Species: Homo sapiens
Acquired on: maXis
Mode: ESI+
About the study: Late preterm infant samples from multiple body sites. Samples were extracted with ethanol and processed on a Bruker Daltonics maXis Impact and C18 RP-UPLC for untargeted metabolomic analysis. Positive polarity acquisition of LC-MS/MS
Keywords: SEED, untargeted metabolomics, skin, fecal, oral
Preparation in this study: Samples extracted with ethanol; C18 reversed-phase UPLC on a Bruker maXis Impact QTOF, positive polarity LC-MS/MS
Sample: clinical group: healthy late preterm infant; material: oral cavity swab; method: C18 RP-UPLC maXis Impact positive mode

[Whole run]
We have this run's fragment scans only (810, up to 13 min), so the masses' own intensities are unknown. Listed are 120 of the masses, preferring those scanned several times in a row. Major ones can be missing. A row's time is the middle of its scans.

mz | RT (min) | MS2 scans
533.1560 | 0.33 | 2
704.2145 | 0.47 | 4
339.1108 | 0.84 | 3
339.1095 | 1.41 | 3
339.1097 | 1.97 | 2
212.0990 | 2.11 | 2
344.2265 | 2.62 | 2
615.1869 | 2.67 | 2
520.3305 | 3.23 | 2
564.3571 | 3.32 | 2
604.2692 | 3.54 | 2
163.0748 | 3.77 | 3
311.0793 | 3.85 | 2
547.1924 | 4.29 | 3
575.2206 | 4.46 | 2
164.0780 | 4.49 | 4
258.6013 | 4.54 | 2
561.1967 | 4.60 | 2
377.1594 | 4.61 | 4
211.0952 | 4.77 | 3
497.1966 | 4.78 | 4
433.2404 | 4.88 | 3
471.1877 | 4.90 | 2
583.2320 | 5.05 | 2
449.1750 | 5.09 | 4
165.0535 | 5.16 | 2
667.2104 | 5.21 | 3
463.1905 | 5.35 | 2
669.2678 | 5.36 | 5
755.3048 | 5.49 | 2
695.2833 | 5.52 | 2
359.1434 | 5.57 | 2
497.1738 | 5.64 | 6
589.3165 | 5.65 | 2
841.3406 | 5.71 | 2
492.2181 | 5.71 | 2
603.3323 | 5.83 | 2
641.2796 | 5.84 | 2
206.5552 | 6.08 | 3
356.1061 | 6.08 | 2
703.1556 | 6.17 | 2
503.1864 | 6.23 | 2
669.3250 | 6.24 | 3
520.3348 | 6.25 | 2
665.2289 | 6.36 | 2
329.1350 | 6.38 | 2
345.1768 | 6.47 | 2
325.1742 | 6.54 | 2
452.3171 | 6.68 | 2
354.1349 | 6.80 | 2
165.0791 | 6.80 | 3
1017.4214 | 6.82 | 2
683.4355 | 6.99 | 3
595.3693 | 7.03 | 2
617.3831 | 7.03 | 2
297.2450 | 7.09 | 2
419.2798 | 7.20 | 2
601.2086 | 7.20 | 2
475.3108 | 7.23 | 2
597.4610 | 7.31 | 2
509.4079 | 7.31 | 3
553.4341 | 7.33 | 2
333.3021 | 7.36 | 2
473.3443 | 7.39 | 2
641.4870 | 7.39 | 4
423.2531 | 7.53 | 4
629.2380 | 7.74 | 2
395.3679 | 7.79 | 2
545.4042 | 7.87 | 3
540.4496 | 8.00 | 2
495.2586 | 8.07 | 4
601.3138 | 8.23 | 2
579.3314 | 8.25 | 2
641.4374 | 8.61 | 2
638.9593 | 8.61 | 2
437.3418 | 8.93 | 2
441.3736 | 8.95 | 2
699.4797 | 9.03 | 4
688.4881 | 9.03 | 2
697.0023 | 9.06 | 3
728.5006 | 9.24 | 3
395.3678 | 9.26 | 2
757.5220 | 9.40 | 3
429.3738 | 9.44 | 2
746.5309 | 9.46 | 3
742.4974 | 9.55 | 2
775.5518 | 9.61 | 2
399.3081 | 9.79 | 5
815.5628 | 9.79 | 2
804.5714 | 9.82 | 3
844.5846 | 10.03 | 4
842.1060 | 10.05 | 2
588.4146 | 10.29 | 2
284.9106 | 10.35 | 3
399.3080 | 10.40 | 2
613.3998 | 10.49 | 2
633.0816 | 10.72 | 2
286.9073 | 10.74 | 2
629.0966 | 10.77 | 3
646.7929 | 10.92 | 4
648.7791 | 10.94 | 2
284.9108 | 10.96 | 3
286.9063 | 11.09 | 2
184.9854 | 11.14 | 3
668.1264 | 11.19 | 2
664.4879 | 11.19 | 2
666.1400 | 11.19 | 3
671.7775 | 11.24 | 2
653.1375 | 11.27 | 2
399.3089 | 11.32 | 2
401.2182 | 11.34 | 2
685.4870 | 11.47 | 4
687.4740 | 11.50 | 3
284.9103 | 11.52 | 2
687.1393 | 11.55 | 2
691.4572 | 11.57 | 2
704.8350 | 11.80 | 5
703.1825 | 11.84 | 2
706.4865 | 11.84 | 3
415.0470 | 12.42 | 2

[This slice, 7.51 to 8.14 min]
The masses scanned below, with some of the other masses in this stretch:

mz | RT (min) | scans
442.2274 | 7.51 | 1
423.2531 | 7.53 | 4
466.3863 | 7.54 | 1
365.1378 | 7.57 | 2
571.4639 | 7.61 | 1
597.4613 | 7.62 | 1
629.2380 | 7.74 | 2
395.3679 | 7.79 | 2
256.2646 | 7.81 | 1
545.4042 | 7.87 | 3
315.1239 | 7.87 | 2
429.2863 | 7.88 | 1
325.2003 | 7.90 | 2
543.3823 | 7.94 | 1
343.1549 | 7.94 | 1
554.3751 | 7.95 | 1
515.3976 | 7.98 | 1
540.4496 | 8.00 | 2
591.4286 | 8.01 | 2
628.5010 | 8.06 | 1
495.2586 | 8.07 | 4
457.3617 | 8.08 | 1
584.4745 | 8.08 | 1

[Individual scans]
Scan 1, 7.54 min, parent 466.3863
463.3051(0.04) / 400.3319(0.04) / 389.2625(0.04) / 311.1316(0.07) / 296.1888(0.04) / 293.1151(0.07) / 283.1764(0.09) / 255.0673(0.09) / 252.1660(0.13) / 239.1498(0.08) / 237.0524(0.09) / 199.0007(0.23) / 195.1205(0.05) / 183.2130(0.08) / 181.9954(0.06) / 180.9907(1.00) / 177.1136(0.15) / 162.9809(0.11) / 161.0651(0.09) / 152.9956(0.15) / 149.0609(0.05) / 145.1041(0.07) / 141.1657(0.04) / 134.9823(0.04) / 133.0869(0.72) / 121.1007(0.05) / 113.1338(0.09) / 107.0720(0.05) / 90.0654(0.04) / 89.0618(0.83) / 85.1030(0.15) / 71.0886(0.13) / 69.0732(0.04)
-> Low-mass fragments fit 113.1338 C8H17+, 85.1030 C6H13+.

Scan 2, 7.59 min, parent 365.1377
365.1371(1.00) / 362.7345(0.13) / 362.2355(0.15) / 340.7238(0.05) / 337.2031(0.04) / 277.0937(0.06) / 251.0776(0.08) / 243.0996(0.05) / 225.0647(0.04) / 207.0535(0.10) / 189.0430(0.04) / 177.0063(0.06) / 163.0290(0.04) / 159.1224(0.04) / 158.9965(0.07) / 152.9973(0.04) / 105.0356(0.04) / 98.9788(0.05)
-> Best ion formula, uncertain: C20H22NaO5+. A better scan would help confirm this.

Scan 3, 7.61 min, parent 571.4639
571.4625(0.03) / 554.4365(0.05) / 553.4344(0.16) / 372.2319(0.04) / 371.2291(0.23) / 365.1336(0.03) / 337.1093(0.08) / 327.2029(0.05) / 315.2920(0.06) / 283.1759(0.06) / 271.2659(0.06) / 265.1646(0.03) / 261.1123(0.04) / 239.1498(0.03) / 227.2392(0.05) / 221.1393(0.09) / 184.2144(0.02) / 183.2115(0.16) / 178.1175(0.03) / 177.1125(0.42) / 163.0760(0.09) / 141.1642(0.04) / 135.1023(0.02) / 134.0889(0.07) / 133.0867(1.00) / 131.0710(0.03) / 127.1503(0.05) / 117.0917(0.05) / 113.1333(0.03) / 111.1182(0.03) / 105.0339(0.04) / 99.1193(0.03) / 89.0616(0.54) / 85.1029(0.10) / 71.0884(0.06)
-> Low-mass fragments fit 89.0616 C4H9O2+, 85.1029 C6H13+. Possible markers: 89.0616 (polyethylene glycol unit).

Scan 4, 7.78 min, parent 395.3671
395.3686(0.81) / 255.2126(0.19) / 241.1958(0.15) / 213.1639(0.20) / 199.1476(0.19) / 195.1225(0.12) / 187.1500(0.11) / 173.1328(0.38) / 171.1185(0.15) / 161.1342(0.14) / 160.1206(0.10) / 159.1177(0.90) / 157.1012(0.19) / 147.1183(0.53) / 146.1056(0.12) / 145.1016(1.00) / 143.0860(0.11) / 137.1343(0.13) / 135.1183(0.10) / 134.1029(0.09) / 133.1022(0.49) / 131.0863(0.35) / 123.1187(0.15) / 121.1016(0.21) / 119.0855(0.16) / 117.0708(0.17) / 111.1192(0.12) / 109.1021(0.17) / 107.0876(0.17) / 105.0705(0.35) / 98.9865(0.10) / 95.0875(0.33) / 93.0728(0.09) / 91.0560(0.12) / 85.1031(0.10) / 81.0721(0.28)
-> Likely formula C29H50O2 ([M+H-2H2O]+, ion C29H47+).
Peaks: 395.3686: C29H47+ (precursor); 255.2126: C19H27+; 241.1958: C18H25+; 213.1639: C16H21+; 199.1476: C15H19+; 187.1500: C14H19+; 173.1328: C13H17+; 171.1185: C13H15+; 161.1342: C12H17+; 159.1177: C12H15+; 157.1012: C12H13+; 147.1183: C11H15+; 145.1016: C11H13+; 143.0860: C11H11+; 137.1343: C10H17+; 135.1183: C10H15+; 133.1022: C10H13+; 131.0863: C10H11+; 123.1187: C9H15+; 121.1016: C9H13+; 119.0855: C9H11+; 117.0708: C9H9+; 109.1021: C8H13+; 107.0876: C8H11+; 105.0705: C8H9+; 95.0875: C7H11+; 91.0560: C7H7+; 85.1031: C6H13+

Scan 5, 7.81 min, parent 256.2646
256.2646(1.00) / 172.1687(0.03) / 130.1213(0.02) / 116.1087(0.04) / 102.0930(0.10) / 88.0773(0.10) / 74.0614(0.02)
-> Level 3: C16H33NO | [M+H]+ | Palmitamide or isomer | CCCCCCCCCCCCCCCC(N)=O Chain, branch and double-bond positions are not determined.
Peaks: 256.2646: C16H34NO+ (precursor); 172.1687: C10H22NO+; 130.1213: C7H16NO+; 116.1087: C6H14NO+; 102.0930: C5H12NO+; 88.0773: C4H10NO+; 74.0614: C3H8NO+

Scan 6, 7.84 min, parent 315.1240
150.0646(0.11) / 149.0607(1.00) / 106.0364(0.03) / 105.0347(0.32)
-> [M+H]+ of C18H18O5; probably Diethylene glycol dibenzoate, O=C(OCCOCCOC(=O)c1ccccc1)c1ccccc1 or a near isomer.
Structure candidates for C18H18O5 [M+H]+, most likely first: Diethylene glycol dibenzoate, O=C(OCCOCCOC(=O)c1ccccc1)c1ccccc1 (0.42); something else (0.58)
Peaks: 149.0607: C9H9O2+; 105.0347: C7H5O+

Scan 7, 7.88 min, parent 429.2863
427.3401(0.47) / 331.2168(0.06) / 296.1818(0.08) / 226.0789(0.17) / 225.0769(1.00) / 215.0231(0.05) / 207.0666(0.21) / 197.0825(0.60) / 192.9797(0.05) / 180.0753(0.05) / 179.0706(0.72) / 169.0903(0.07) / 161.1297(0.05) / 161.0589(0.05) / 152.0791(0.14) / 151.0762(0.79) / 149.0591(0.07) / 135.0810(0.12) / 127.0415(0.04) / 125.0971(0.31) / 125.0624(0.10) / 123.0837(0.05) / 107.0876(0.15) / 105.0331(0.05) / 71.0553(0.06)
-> Likely formula C23H40O7 ([M+H]+, ion C23H41O7+). A better scan would help confirm this.
Peaks: 225.0769: C11H13O5+; 207.0666: C11H11O4+; 197.0825: C10H13O4+; 179.0706: C10H11O3+; 161.0589: C10H9O2+; 151.0762: C9H11O2+; 149.0591: C9H9O2+; 135.0810: C9H11O+; 125.0971: C8H13O+; 107.0876: C8H11+; 105.0331: C7H5O+

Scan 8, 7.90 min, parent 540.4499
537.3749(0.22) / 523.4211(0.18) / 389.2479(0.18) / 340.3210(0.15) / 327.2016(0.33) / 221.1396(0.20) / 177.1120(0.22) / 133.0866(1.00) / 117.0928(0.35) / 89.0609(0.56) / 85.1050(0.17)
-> [M+NH4]+ of C28H58O8; a weak lead is CCCCCCCCCCCCCCOCCOCCOCCOCCOCCOCCOCCO or something close to it. A better scan would help confirm this.
Peaks: 523.4211: C28H59O8+; 327.2016: C14H31O8+; 117.0928: C6H13O2+

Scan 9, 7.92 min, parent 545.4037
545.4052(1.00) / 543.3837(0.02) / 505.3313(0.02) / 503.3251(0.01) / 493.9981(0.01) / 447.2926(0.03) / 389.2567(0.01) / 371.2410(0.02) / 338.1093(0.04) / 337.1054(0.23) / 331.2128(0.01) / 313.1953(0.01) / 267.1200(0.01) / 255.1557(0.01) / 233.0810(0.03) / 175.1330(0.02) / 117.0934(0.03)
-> Best ion formula, uncertain: C28H58NaO8+. Another ion of the same compound would help confirm this.

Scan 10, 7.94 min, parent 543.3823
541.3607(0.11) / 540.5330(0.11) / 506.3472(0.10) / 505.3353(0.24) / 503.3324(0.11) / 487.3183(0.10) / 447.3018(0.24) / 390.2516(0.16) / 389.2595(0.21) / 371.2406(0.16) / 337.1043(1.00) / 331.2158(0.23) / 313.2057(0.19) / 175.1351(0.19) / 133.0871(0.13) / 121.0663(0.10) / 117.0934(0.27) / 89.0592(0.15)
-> Neutral losses: C4H8 to 487.3183. Low-mass fragments fit 89.0592 C4H9O2+.

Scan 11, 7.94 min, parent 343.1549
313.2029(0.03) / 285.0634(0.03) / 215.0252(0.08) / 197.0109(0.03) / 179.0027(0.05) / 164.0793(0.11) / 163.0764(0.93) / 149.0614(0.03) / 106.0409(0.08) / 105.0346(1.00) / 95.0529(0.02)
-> Tentatively Di(propylene glycol) dibenzoate, CC(COCC(C)OC(=O)c1ccccc1)OC(=O)c1ccccc1 (C20H22O5, [M+H]+).
Structure candidates for C20H22O5 [M+H]+, most likely first: Di(propylene glycol) dibenzoate, CC(COCC(C)OC(=O)c1ccccc1)OC(=O)c1ccccc1 (0.60); 2-(2-benzoyloxypropoxy)propyl benzoate, CC(COC(=O)c1ccccc1)OCC(C)OC(=O)c1ccccc1 (0.11); 3-(3-benzoyloxypropoxy)propyl benzoate, O=C(OCCCOCCCOC(=O)c1ccccc1)c1ccccc1 (0.10); 2-(1-benzoyloxypropan-2-yloxy)propyl benzoate, CC(COC(=O)c1ccccc1)OC(C)COC(=O)c1ccccc1 (0.09); something else (0.10)
Peaks: 163.0764: C10H11O2+; 105.0346: C7H5O+

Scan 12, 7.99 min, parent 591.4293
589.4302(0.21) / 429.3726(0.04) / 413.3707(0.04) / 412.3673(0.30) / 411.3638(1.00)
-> Likely formula C35H58O7 ([M+H]+, ion C35H59O7+).
Structure candidates for C35H58O7 [M+H]+, most likely first: CCC(CCC(C)C1CCC2C3C(=O)C=C4CC(OC5OC(CO)C(O)C(O)C5O)CCC4(C)C3CCC12C)C(C)C (0.47); something else (0.53)
Peaks: 429.3726: C29H49O2+; 411.3638: C29H47O+

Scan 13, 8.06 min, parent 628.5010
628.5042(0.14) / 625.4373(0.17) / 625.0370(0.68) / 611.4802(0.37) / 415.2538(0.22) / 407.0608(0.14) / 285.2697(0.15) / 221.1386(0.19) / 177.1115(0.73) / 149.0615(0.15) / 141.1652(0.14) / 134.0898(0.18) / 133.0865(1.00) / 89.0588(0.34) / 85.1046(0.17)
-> Likely formula C32H66O10 ([M+NH4]+, ion C32H70NO10+).
Structure candidates for C32H66O10 [M+NH4]+, most likely first: CCCCCCCCCCCCCCOCCOCCOCCOCCOCCOCCOCCOCCOCCO (0.49); something else (0.51)
Peaks: 628.5042: C32H70NO10+ (precursor); 611.4802: C32H67O10+; 415.2538: C18H39O10+; 221.1386: C10H21O5+; 177.1115: C8H17O4+; 149.0615: C9H9O2+; 141.1652: C10H21+; 133.0865: C6H13O3+; 89.0588: C4H9O2+

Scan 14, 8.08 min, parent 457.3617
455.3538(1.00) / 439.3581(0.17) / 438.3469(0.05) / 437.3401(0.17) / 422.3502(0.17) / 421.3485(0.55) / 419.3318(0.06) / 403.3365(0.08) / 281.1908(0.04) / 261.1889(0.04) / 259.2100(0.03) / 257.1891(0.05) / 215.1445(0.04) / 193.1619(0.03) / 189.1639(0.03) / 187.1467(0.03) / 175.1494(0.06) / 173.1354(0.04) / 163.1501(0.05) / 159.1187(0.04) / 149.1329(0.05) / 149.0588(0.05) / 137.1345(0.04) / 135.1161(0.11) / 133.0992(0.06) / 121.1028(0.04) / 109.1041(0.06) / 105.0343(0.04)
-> Best ion formula, uncertain: C30H47O3+. What was isolated is the M+2 isotope of that ion.

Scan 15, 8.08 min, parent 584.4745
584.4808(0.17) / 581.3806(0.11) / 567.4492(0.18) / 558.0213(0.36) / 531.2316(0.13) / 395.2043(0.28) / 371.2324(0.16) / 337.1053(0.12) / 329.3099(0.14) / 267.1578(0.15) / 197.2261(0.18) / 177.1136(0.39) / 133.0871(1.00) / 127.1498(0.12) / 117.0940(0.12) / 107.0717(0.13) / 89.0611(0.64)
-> [M+NH4]+ of C30H62O9; a weak lead is CCCCCCCCCCCCCCOCCOCCOCCOCCOCCOCCOCCOCCO or something close to it. A better scan would help confirm this.
Peaks: 584.4808: C30H66NO9+ (precursor); 567.4492: C30H63O9+; 371.2324: C16H35O9+; 267.1578: C15H23O4+; 197.2261: C14H29+; 177.1136: C8H17O4+; 133.0871: C6H13O3+; 127.1498: C9H19+; 107.0717: C4H11O3+; 89.0611: C4H9O2+

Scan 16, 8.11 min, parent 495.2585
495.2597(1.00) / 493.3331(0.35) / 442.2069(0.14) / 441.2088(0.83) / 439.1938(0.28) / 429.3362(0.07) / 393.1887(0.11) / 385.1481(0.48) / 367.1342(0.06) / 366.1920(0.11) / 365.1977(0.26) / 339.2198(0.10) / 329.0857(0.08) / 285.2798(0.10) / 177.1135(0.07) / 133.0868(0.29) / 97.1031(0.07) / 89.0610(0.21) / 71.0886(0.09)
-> Neutral losses: C4H8 to 439.1938. Low-mass fragments fit 97.1031 C7H13+, 89.0610 C4H9O2+. Possible markers: 89.0610 (polyethylene glycol unit).

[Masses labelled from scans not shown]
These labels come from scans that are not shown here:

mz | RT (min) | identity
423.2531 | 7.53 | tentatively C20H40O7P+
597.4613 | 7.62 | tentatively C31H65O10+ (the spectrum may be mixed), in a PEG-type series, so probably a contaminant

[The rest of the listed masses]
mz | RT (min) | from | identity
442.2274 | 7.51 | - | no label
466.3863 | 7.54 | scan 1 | no label
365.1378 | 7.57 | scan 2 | tentatively C20H22NaO5+
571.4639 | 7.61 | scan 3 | no label
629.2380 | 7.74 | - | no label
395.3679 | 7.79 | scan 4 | probably C29H50O2 [M+H-2H2O]+
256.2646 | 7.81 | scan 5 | tentatively Palmitamide or an isomer, C16H33NO [M+H]+, usually a lab contaminant
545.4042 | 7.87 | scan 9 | tentatively C28H58NaO8+
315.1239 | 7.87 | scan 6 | likely Diethylene glycol dibenzoate or an isomer, C18H18O5 [M+H]+, usually a lab contaminant
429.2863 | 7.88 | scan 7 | probably C23H40O7 [M+H]+
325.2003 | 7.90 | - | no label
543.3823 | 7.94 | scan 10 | no label
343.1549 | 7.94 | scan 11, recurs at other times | tentatively Di(propylene glycol) dibenzoate, C20H22O5 [M+H]+, usually a lab contaminant (perhaps background, or a peak's tail)
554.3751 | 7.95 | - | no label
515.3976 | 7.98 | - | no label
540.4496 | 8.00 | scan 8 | tentatively CCCCCCCCCCCCCCOCCOCCOCCOCCOCCOCCOCCO or an isomer, C28H58O8 [M+NH4]+, usually a lab contaminant
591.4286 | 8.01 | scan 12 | probably C35H58O7 [M+H]+
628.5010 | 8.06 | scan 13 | probably C32H66O10 [M+NH4]+
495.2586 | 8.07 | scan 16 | no label
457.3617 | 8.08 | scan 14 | perhaps an isotope peak of C30H47O3+
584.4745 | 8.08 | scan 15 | tentatively CCCCCCCCCCCCCCOCCOCCOCCOCCOCCOCCOCCOCCO or an isomer, C30H62O9 [M+NH4]+, usually a lab contaminant